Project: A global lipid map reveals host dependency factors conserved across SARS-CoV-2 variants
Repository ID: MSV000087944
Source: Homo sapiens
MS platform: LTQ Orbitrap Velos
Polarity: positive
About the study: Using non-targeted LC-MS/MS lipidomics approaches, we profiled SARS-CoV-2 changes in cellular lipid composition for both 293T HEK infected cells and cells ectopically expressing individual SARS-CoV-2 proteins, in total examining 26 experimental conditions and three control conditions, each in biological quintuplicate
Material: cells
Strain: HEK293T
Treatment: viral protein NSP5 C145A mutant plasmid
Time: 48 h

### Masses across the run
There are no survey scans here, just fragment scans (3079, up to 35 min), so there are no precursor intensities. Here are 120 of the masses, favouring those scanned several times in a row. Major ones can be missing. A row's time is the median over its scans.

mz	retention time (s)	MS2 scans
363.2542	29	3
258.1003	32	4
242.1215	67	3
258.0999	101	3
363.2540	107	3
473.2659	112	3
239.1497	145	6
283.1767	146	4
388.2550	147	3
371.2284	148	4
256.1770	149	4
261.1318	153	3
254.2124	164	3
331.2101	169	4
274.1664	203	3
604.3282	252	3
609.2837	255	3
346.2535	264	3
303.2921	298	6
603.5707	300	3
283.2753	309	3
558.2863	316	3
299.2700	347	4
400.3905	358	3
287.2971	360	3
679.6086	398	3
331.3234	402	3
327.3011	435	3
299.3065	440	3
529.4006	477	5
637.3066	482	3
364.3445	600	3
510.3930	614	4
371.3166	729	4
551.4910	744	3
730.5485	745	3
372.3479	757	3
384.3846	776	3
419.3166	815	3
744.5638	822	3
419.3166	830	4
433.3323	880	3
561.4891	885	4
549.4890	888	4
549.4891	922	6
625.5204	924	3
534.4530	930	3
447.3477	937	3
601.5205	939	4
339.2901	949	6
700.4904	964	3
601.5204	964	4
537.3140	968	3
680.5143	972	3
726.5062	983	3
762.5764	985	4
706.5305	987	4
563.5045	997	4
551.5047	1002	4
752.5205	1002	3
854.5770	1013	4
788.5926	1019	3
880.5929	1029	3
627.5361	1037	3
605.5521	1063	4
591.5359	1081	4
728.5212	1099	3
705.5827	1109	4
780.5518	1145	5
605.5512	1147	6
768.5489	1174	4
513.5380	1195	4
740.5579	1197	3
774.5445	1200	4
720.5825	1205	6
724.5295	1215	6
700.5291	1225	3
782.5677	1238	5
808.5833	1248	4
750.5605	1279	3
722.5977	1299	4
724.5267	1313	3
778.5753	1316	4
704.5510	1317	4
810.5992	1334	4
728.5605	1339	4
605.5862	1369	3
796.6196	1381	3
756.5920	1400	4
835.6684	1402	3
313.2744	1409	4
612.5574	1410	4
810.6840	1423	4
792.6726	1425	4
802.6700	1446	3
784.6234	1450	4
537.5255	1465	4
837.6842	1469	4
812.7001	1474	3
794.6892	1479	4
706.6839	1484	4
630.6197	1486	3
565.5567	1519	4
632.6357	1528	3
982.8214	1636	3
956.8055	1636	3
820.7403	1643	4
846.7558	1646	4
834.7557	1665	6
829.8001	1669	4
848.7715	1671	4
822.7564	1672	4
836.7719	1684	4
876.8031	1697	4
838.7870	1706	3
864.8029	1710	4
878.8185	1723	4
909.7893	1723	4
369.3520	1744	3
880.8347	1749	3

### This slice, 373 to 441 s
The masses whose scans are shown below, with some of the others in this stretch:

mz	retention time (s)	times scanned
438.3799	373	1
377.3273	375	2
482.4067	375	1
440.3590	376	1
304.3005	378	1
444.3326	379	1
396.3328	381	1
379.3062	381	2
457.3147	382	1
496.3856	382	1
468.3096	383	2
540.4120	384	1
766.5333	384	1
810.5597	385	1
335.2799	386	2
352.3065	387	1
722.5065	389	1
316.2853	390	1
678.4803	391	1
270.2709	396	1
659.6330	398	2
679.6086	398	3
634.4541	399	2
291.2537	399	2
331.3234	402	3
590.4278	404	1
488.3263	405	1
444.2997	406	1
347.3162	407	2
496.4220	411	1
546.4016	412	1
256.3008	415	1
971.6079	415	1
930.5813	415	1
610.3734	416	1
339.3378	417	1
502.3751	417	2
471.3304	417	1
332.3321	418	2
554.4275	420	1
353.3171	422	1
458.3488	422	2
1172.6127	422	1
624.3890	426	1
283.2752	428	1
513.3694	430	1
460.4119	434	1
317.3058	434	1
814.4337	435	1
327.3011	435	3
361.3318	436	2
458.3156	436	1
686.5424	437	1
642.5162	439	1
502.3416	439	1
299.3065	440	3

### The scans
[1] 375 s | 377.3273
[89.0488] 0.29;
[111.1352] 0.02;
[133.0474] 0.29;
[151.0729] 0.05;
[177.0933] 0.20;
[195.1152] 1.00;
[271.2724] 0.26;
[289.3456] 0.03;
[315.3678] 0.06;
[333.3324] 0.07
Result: Composition C21H45O5+; not identified further. This scan alone may not settle the call. Some main peaks are unassigned, so the spectrum may be mixed.

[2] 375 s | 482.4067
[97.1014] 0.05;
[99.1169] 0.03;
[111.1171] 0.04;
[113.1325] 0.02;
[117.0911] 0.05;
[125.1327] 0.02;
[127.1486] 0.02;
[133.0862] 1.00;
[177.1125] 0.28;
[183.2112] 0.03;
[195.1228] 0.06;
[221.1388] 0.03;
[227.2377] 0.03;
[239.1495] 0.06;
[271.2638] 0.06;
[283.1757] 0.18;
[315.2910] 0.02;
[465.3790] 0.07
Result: C25H56NO7+; most likely C25H52O7 as [M+NH4]+. No structure assigned. Estimated probability 0.87.
Assigned peaks: m/z 97.1014 C7H13+; m/z 117.0911 C6H13O2+; m/z 195.1228 C8H19O5+; m/z 239.1495 C10H23O6+; m/z 283.1757 C12H27O7+ (loss of C13H29N); m/z 465.3790 C25H53O7+ (loss of NH3)
Possible structures for C25H52O7 [M+NH4]+ (probability): CCCCCCCCCCCCCOCCOCCOCCOCCOCCOCCO (0.15); CCCCCCCCCCCC(C)OCCOCCOCCOCCOCCOCCO (in silico) (0.08); other (0.77)

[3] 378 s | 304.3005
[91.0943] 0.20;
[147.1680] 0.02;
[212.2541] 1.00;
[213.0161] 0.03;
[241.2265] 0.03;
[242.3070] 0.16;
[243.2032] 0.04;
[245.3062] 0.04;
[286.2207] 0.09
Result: Composition C21H38N+; not identified further. This scan alone may not settle the call. Some main peaks are unassigned, so the spectrum may be mixed.

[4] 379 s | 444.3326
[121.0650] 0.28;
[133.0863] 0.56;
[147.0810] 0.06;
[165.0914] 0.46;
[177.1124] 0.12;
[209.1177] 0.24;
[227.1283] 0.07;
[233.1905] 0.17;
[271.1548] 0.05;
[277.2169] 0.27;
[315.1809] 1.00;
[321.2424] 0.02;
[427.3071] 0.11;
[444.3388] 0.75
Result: Composition C24H46NO6+; not identified further. Estimated probability 1.00.
Assigned peaks: m/z 121.0650 C8H9O+; m/z 147.0810 C10H11O+; m/z 165.0914 C10H13O2+; m/z 209.1177 C12H17O3+; m/z 227.1283 C12H19O4+; m/z 233.1905 C16H25O+; m/z 271.1548 C14H23O5+ (loss of C10H23NO); m/z 315.1809 C16H27O6+ (loss of C8H19N); m/z 427.3071 C24H43O6+ (loss of NH3)

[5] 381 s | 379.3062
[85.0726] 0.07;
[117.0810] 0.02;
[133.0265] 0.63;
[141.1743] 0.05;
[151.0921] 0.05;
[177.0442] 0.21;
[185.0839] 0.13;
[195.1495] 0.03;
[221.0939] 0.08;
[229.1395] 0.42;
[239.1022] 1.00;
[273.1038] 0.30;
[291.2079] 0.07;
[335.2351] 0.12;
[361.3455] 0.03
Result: Composition C20H43O6+; not identified further. This scan alone may not settle the call. Some main peaks are unassigned, so the spectrum may be mixed.

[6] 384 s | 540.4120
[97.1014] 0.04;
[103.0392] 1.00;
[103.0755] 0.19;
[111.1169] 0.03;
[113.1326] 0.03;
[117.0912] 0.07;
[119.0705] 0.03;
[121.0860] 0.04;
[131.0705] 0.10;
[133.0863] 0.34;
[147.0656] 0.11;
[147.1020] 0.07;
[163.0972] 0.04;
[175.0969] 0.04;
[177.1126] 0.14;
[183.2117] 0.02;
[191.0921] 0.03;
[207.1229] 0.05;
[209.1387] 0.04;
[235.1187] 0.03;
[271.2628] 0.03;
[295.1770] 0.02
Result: C27H58NO9+; most likely C27H54O9 as [M+NH4]+. No structure assigned. Estimated probability 0.97. Class: Carboxylic acids and derivatives.
Assigned peaks: m/z 97.1014 C7H13+; m/z 103.0392 C4H7O3+; m/z 103.0755 C5H11O2+; m/z 117.0912 C6H13O2+; m/z 131.0705 C6H11O3+; m/z 133.0863 C6H13O3+; m/z 147.0656 C6H11O4+; m/z 147.1020 C7H15O3+; m/z 163.0972 C7H15O4+; m/z 175.0969 C8H15O4+; m/z 177.1126 C8H17O4+; m/z 207.1229 C9H19O5+
Possible structures for C27H54O9 [M+NH4]+ (probability): CCCCCCCCCCCCCOCCOCCOCCOCCOCCOCCOCC(=O)O (0.38); other (0.62)

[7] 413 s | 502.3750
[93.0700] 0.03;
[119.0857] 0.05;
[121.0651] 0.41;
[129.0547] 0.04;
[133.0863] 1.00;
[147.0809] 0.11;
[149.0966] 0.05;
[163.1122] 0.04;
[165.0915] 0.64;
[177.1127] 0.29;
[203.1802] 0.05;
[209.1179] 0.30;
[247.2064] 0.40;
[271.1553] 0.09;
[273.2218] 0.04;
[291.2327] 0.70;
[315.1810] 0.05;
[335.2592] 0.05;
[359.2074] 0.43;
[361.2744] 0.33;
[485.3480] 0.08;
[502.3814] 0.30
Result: [M+NH4]+ of C27H48O7; a weak lead is CCCCCCCCCc1ccc(OCCOCCOCCOCCOCCOCCO)cc1 or something close to it. Estimated probability 0.51.
Assigned peaks: m/z 119.0857 C9H11+; m/z 121.0651 C8H9O+; m/z 147.0809 C10H11O+; m/z 149.0966 C10H13O+; m/z 163.1122 C11H15O+; m/z 165.0915 C10H13O2+; m/z 203.1802 C15H23+; m/z 209.1179 C12H17O3+; m/z 247.2064 C17H27O+; m/z 271.1553 C14H23O5+; m/z 273.2218 C19H29O+; m/z 315.1810 C16H27O6+ (loss of C11H25NO); m/z 359.2074 C18H31O7+ (loss of C9H21N); m/z 485.3480 C27H49O7+ (loss of NH3)
Possible structures for C27H48O7 [M+NH4]+ (probability): CCCCCCCCCc1ccc(OCCOCCOCCOCCOCCOCCO)cc1 (0.21); CCCCCCC(C)(C)c1ccc(OCCOCCOCCOCCOCCOCCO)cc1 (0.09); other (0.70)

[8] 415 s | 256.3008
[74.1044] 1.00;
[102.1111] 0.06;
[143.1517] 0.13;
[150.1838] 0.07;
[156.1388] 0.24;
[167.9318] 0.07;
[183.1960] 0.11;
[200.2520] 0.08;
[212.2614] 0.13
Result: Tentative composition C17H38N+. Some main peaks are unassigned, so the spectrum may be mixed.

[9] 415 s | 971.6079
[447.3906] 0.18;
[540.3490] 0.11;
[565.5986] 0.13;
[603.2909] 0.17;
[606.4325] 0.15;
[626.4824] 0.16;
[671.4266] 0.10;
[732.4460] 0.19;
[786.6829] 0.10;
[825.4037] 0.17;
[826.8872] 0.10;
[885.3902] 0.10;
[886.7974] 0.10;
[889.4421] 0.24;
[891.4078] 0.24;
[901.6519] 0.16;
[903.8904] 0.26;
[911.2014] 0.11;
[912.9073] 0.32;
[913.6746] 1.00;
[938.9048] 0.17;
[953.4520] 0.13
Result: Tentative composition C50H87N2O16+. Another ion of the same compound would help confirm this. Some main peaks are unassigned, so the spectrum may be mixed.

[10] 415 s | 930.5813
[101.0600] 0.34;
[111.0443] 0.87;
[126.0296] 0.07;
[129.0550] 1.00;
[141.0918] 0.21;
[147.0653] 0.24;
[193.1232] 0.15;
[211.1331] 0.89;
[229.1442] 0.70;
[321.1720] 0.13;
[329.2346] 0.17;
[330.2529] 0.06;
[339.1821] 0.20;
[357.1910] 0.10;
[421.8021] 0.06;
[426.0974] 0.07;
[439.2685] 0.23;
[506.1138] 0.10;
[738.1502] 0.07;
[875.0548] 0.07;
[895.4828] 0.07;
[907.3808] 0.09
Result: C48H84NO16+; most likely C48H80O16 as [M+NH4]+. No structure assigned. Estimated probability 0.73.
Assigned peaks: m/z 101.0600 C5H9O2+; m/z 111.0443 C6H7O2+; m/z 129.0550 C6H9O3+; m/z 141.0918 C8H13O2+; m/z 147.0653 C6H11O4+; m/z 193.1232 C12H17O2+; m/z 211.1331 C12H19O3+; m/z 229.1442 C12H21O4+; m/z 321.1720 C21H23NO2+•; m/z 329.2346 C21H31NO2+•; m/z 339.1821 C18H27O6+; m/z 357.1910 C18H29O7+; m/z 426.0974 C25H16NO6+; m/z 439.2685 C24H39O7+; m/z 506.1138 C19H24NO15+

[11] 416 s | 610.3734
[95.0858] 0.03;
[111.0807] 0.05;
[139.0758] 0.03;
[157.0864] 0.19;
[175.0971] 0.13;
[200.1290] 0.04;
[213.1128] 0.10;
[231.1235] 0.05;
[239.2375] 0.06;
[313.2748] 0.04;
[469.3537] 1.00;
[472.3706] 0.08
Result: Composition C29H57NO10P+; not identified further. Estimated probability 1.00.
Assigned peaks: m/z 111.0807 C7H11O+; m/z 157.0864 C8H13O3+; m/z 175.0971 C8H15O4+; m/z 200.1290 C10H18NO3+; m/z 213.1128 C11H17O4+; m/z 231.1235 C11H19O5+; m/z 239.2375 C16H31O+; m/z 469.3537 C27H49O6+ (loss of C2H8NO4P)

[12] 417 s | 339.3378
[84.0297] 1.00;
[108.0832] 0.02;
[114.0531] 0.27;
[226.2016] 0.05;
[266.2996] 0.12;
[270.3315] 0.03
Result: Tentative composition C21H43N2O+. This scan alone may not settle the call. Some main peaks are unassigned, so the spectrum may be mixed.

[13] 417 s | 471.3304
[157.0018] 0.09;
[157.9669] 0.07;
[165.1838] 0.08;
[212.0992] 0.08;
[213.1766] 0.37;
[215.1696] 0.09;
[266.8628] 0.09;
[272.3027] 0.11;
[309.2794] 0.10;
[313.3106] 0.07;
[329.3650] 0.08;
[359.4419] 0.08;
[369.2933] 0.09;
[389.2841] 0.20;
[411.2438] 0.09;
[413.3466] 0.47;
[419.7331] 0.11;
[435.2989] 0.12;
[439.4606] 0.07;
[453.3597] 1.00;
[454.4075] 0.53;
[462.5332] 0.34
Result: Tentative composition C24H48NaO7+. Another ion of the same compound would help confirm this.

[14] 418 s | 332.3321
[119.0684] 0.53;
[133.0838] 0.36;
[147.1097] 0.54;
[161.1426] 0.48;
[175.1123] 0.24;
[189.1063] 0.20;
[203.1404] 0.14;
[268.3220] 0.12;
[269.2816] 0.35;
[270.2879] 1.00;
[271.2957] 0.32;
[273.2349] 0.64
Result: Composition C23H42N+; not identified further. This scan alone may not settle the call. Some main peaks are unassigned, so the spectrum may be mixed.

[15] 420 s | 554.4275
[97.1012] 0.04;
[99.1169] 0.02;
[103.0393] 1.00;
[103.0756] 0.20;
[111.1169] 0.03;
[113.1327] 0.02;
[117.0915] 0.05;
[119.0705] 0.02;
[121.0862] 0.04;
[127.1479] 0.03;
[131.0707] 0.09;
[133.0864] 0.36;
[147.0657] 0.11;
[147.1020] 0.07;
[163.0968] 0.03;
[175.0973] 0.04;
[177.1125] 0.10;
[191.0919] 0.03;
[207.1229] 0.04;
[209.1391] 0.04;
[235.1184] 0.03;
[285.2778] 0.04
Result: C28H60NO9+; most likely C28H56O9 as [M+NH4]+. No structure assigned. Estimated probability 0.95.
Assigned peaks: m/z 97.1012 C7H13+; m/z 103.0393 C4H7O3+; m/z 103.0756 C5H11O2+; m/z 117.0915 C6H13O2+; m/z 121.0862 C5H13O3+; m/z 131.0707 C6H11O3+; m/z 133.0864 C6H13O3+; m/z 147.0657 C6H11O4+; m/z 147.1020 C7H15O3+; m/z 175.0973 C8H15O4+; m/z 177.1125 C8H17O4+

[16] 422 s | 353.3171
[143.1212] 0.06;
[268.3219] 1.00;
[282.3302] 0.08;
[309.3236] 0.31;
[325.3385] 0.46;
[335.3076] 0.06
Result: Tentative composition C21H41N2O2+. This scan alone may not settle the call. Some main peaks are unassigned, so the spectrum may be mixed.

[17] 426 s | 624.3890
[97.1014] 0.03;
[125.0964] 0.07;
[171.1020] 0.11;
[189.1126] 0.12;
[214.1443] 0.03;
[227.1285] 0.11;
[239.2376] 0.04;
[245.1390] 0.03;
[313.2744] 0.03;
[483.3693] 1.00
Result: Composition C30H59NO10P+; not identified further. Estimated probability 1.00. Class: Glycerophospholipids.
Assigned peaks: m/z 125.0964 C8H13O+; m/z 171.1020 C9H15O3+; m/z 189.1126 C9H17O4+; m/z 227.1285 C12H19O4+; m/z 239.2376 C16H31O+; m/z 483.3693 C28H51O6+ (loss of C2H8NO4P)

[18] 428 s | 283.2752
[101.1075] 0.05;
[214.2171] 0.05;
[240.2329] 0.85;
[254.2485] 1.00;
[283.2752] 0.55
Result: C17H35N2O+; most likely C17H34N2O as [M+H]+. No structure assigned. Estimated probability 0.88.
Assigned peaks: m/z 101.1075 C5H13N2+ (loss of C12H22O); m/z 214.2171 C13H28NO+ (loss of C4H7N); m/z 240.2329 C15H30NO+ (loss of C2H5N); m/z 254.2485 C16H32NO+ (loss of CH3N); m/z 283.2752 precursor
Possible structures for C17H34N2O [M+H]+ (probability): 1-(1,4-diazepan-1-yl)dodecan-1-one, CCCCCCCCCCCC(=O)N1CCCNCC1 (0.10); N-methyl-N-pyrrolidin-3-yldodecanamide, CCCCCCCCCCCC(=O)N(C)C1CCNC1 (0.04); other (0.86)

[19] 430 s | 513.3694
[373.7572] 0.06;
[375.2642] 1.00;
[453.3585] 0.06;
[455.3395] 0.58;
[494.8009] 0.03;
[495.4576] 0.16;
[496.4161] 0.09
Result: Tentative formulas, best first: C31H49N2O4+, score 0.13. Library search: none.

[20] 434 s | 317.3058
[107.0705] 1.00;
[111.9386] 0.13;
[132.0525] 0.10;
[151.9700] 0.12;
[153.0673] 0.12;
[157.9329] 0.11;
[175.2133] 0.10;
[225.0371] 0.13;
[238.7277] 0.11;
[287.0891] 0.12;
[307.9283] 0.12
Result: Tentative composition C19H41O3+. This scan alone may not settle the call.

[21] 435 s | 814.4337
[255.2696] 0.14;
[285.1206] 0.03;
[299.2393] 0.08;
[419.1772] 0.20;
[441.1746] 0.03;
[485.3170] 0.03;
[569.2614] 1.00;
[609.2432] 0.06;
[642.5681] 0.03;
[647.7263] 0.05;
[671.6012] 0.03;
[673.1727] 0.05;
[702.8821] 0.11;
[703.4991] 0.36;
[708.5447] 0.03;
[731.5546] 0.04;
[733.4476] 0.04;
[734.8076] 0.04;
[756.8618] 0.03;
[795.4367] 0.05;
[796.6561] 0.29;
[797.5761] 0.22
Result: Composition C51H60NO8+; not identified further. This scan alone may not settle the call.

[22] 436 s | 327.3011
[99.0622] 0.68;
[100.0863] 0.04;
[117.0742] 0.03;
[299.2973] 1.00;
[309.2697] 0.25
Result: Tentative composition C19H39N2O2+.

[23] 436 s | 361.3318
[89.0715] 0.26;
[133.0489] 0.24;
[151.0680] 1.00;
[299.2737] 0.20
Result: Composition C21H45O4+; not identified further. This scan alone may not settle the call. Some main peaks are unassigned, so the spectrum may be mixed.

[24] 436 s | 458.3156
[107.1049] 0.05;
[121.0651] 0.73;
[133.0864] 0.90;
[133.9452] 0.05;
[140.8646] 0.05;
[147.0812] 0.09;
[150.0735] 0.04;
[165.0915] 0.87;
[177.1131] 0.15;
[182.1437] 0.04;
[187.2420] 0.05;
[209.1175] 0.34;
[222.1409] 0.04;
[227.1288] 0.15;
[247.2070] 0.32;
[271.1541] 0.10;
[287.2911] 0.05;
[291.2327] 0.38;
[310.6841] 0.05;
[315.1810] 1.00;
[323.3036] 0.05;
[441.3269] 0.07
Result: By mass alone: 133.0864 C6H13O3+, 121.0651 C8H9O+. No confident formula. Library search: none.

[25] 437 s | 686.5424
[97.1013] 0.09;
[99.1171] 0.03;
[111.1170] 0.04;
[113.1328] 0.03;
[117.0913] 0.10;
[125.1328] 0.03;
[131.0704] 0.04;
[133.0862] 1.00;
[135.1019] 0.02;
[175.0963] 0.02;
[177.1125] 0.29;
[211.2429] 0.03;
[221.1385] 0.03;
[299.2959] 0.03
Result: [M+NH4]+ of C35H72O11; a weak lead is CCCCCCCCCCCCCCCOCCOCCOCCOCCOCCOCCOCCOCCOCCOCCO or something close to it. Estimated probability 0.52.
Assigned peaks: m/z 97.1013 C7H13+; m/z 111.1170 C8H15+; m/z 117.0913 C6H13O2+; m/z 131.0704 C6H11O3+; m/z 133.0862 C6H13O3+; m/z 177.1125 C8H17O4+
Possible structures for C35H72O11 [M+NH4]+ (probability): CCCCCCCCCCCCCCCOCCOCCOCCOCCOCCOCCOCCOCCOCCOCCO (0.32); other (0.68)

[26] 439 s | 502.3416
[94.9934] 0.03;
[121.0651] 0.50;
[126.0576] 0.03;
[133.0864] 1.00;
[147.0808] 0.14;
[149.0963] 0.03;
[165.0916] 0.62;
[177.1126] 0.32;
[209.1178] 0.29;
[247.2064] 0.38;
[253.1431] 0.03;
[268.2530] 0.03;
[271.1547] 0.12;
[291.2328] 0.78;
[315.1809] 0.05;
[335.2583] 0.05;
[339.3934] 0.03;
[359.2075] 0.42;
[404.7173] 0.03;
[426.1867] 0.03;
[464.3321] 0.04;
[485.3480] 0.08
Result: By mass alone: 165.0916 C10H13O2+, 133.0864 C6H13O3+, 121.0651 C8H9O+. No confident formula. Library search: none.

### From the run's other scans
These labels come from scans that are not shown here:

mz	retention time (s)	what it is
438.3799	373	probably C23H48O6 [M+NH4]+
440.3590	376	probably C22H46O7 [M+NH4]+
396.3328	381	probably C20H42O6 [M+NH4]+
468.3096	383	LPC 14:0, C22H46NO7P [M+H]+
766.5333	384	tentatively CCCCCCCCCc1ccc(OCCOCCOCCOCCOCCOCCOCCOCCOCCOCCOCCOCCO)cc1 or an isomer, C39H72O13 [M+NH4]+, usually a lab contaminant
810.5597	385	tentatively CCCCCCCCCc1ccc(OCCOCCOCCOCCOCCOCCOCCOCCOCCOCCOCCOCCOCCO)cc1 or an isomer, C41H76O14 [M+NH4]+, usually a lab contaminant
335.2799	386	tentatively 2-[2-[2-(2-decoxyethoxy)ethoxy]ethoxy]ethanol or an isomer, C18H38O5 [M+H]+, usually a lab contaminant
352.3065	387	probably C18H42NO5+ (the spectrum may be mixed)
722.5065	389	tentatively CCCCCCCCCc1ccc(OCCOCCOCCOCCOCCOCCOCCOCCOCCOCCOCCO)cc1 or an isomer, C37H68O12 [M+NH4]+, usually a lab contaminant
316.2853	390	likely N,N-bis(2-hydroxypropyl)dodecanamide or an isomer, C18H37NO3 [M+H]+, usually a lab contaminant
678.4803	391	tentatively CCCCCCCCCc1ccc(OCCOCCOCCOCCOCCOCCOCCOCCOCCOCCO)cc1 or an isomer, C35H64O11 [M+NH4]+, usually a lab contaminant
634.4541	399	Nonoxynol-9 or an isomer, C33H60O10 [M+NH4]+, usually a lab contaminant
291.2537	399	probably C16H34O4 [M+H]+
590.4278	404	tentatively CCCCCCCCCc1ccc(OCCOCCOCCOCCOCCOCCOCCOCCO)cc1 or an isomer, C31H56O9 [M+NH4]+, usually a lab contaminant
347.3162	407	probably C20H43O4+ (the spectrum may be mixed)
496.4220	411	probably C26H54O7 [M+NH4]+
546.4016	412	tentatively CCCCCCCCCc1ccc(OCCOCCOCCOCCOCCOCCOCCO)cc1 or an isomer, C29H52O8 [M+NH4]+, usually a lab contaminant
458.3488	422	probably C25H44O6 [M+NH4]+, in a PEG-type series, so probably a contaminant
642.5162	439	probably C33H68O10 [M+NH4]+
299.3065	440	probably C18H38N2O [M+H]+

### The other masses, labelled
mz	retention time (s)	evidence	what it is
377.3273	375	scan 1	probably C21H45O5+ (the spectrum may be mixed)
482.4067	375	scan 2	probably C25H52O7 [M+NH4]+
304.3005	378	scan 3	probably C21H38N+ (the spectrum may be mixed)
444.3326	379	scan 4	C24H46NO6+, in a PEG-type series, so probably a contaminant
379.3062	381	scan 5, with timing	probably [M+H]+ of the molecule that gives 396.3328 (C20H42O6)
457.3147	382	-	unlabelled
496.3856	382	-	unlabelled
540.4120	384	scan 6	probably C27H54O9 [M+NH4]+
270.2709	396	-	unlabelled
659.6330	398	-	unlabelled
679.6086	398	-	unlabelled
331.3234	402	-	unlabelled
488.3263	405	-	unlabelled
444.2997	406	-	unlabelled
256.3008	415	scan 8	tentatively C17H38N+ (the spectrum may be mixed)
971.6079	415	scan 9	tentatively C50H87N2O16+ (the spectrum may be mixed)
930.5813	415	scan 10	probably C48H80O16 [M+NH4]+
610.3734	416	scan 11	C29H57NO10P+
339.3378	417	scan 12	tentatively C21H43N2O+ (the spectrum may be mixed)
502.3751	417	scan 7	tentatively CCCCCCCCCc1ccc(OCCOCCOCCOCCOCCOCCO)cc1 or an isomer, C27H48O7 [M+NH4]+, usually a lab contaminant
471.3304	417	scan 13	tentatively C24H48NaO7+
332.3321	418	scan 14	probably C23H42N+ (the spectrum may be mixed)
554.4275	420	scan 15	probably C28H56O9 [M+NH4]+
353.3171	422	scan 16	tentatively C21H41N2O2+ (the spectrum may be mixed)
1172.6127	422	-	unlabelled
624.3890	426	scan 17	C30H59NO10P+
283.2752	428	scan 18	probably C17H34N2O [M+H]+
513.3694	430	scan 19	unlabelled
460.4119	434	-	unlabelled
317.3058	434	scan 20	tentatively C19H41O3+
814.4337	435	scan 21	probably C51H60NO8+
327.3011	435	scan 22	tentatively C19H39N2O2+
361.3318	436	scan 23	probably C21H45O4+ (the spectrum may be mixed)
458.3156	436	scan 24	unlabelled
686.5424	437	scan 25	tentatively CCCCCCCCCCCCCCCOCCOCCOCCOCCOCCOCCOCCOCCOCCOCCO or an isomer, C35H72O11 [M+NH4]+, usually a lab contaminant
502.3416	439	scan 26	unlabelled

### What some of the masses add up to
- At 381 s, 2 masses probably come from one molecule, C20H42O6: 396.3328 [M+NH4]+ and 379.3062 [M+H]+.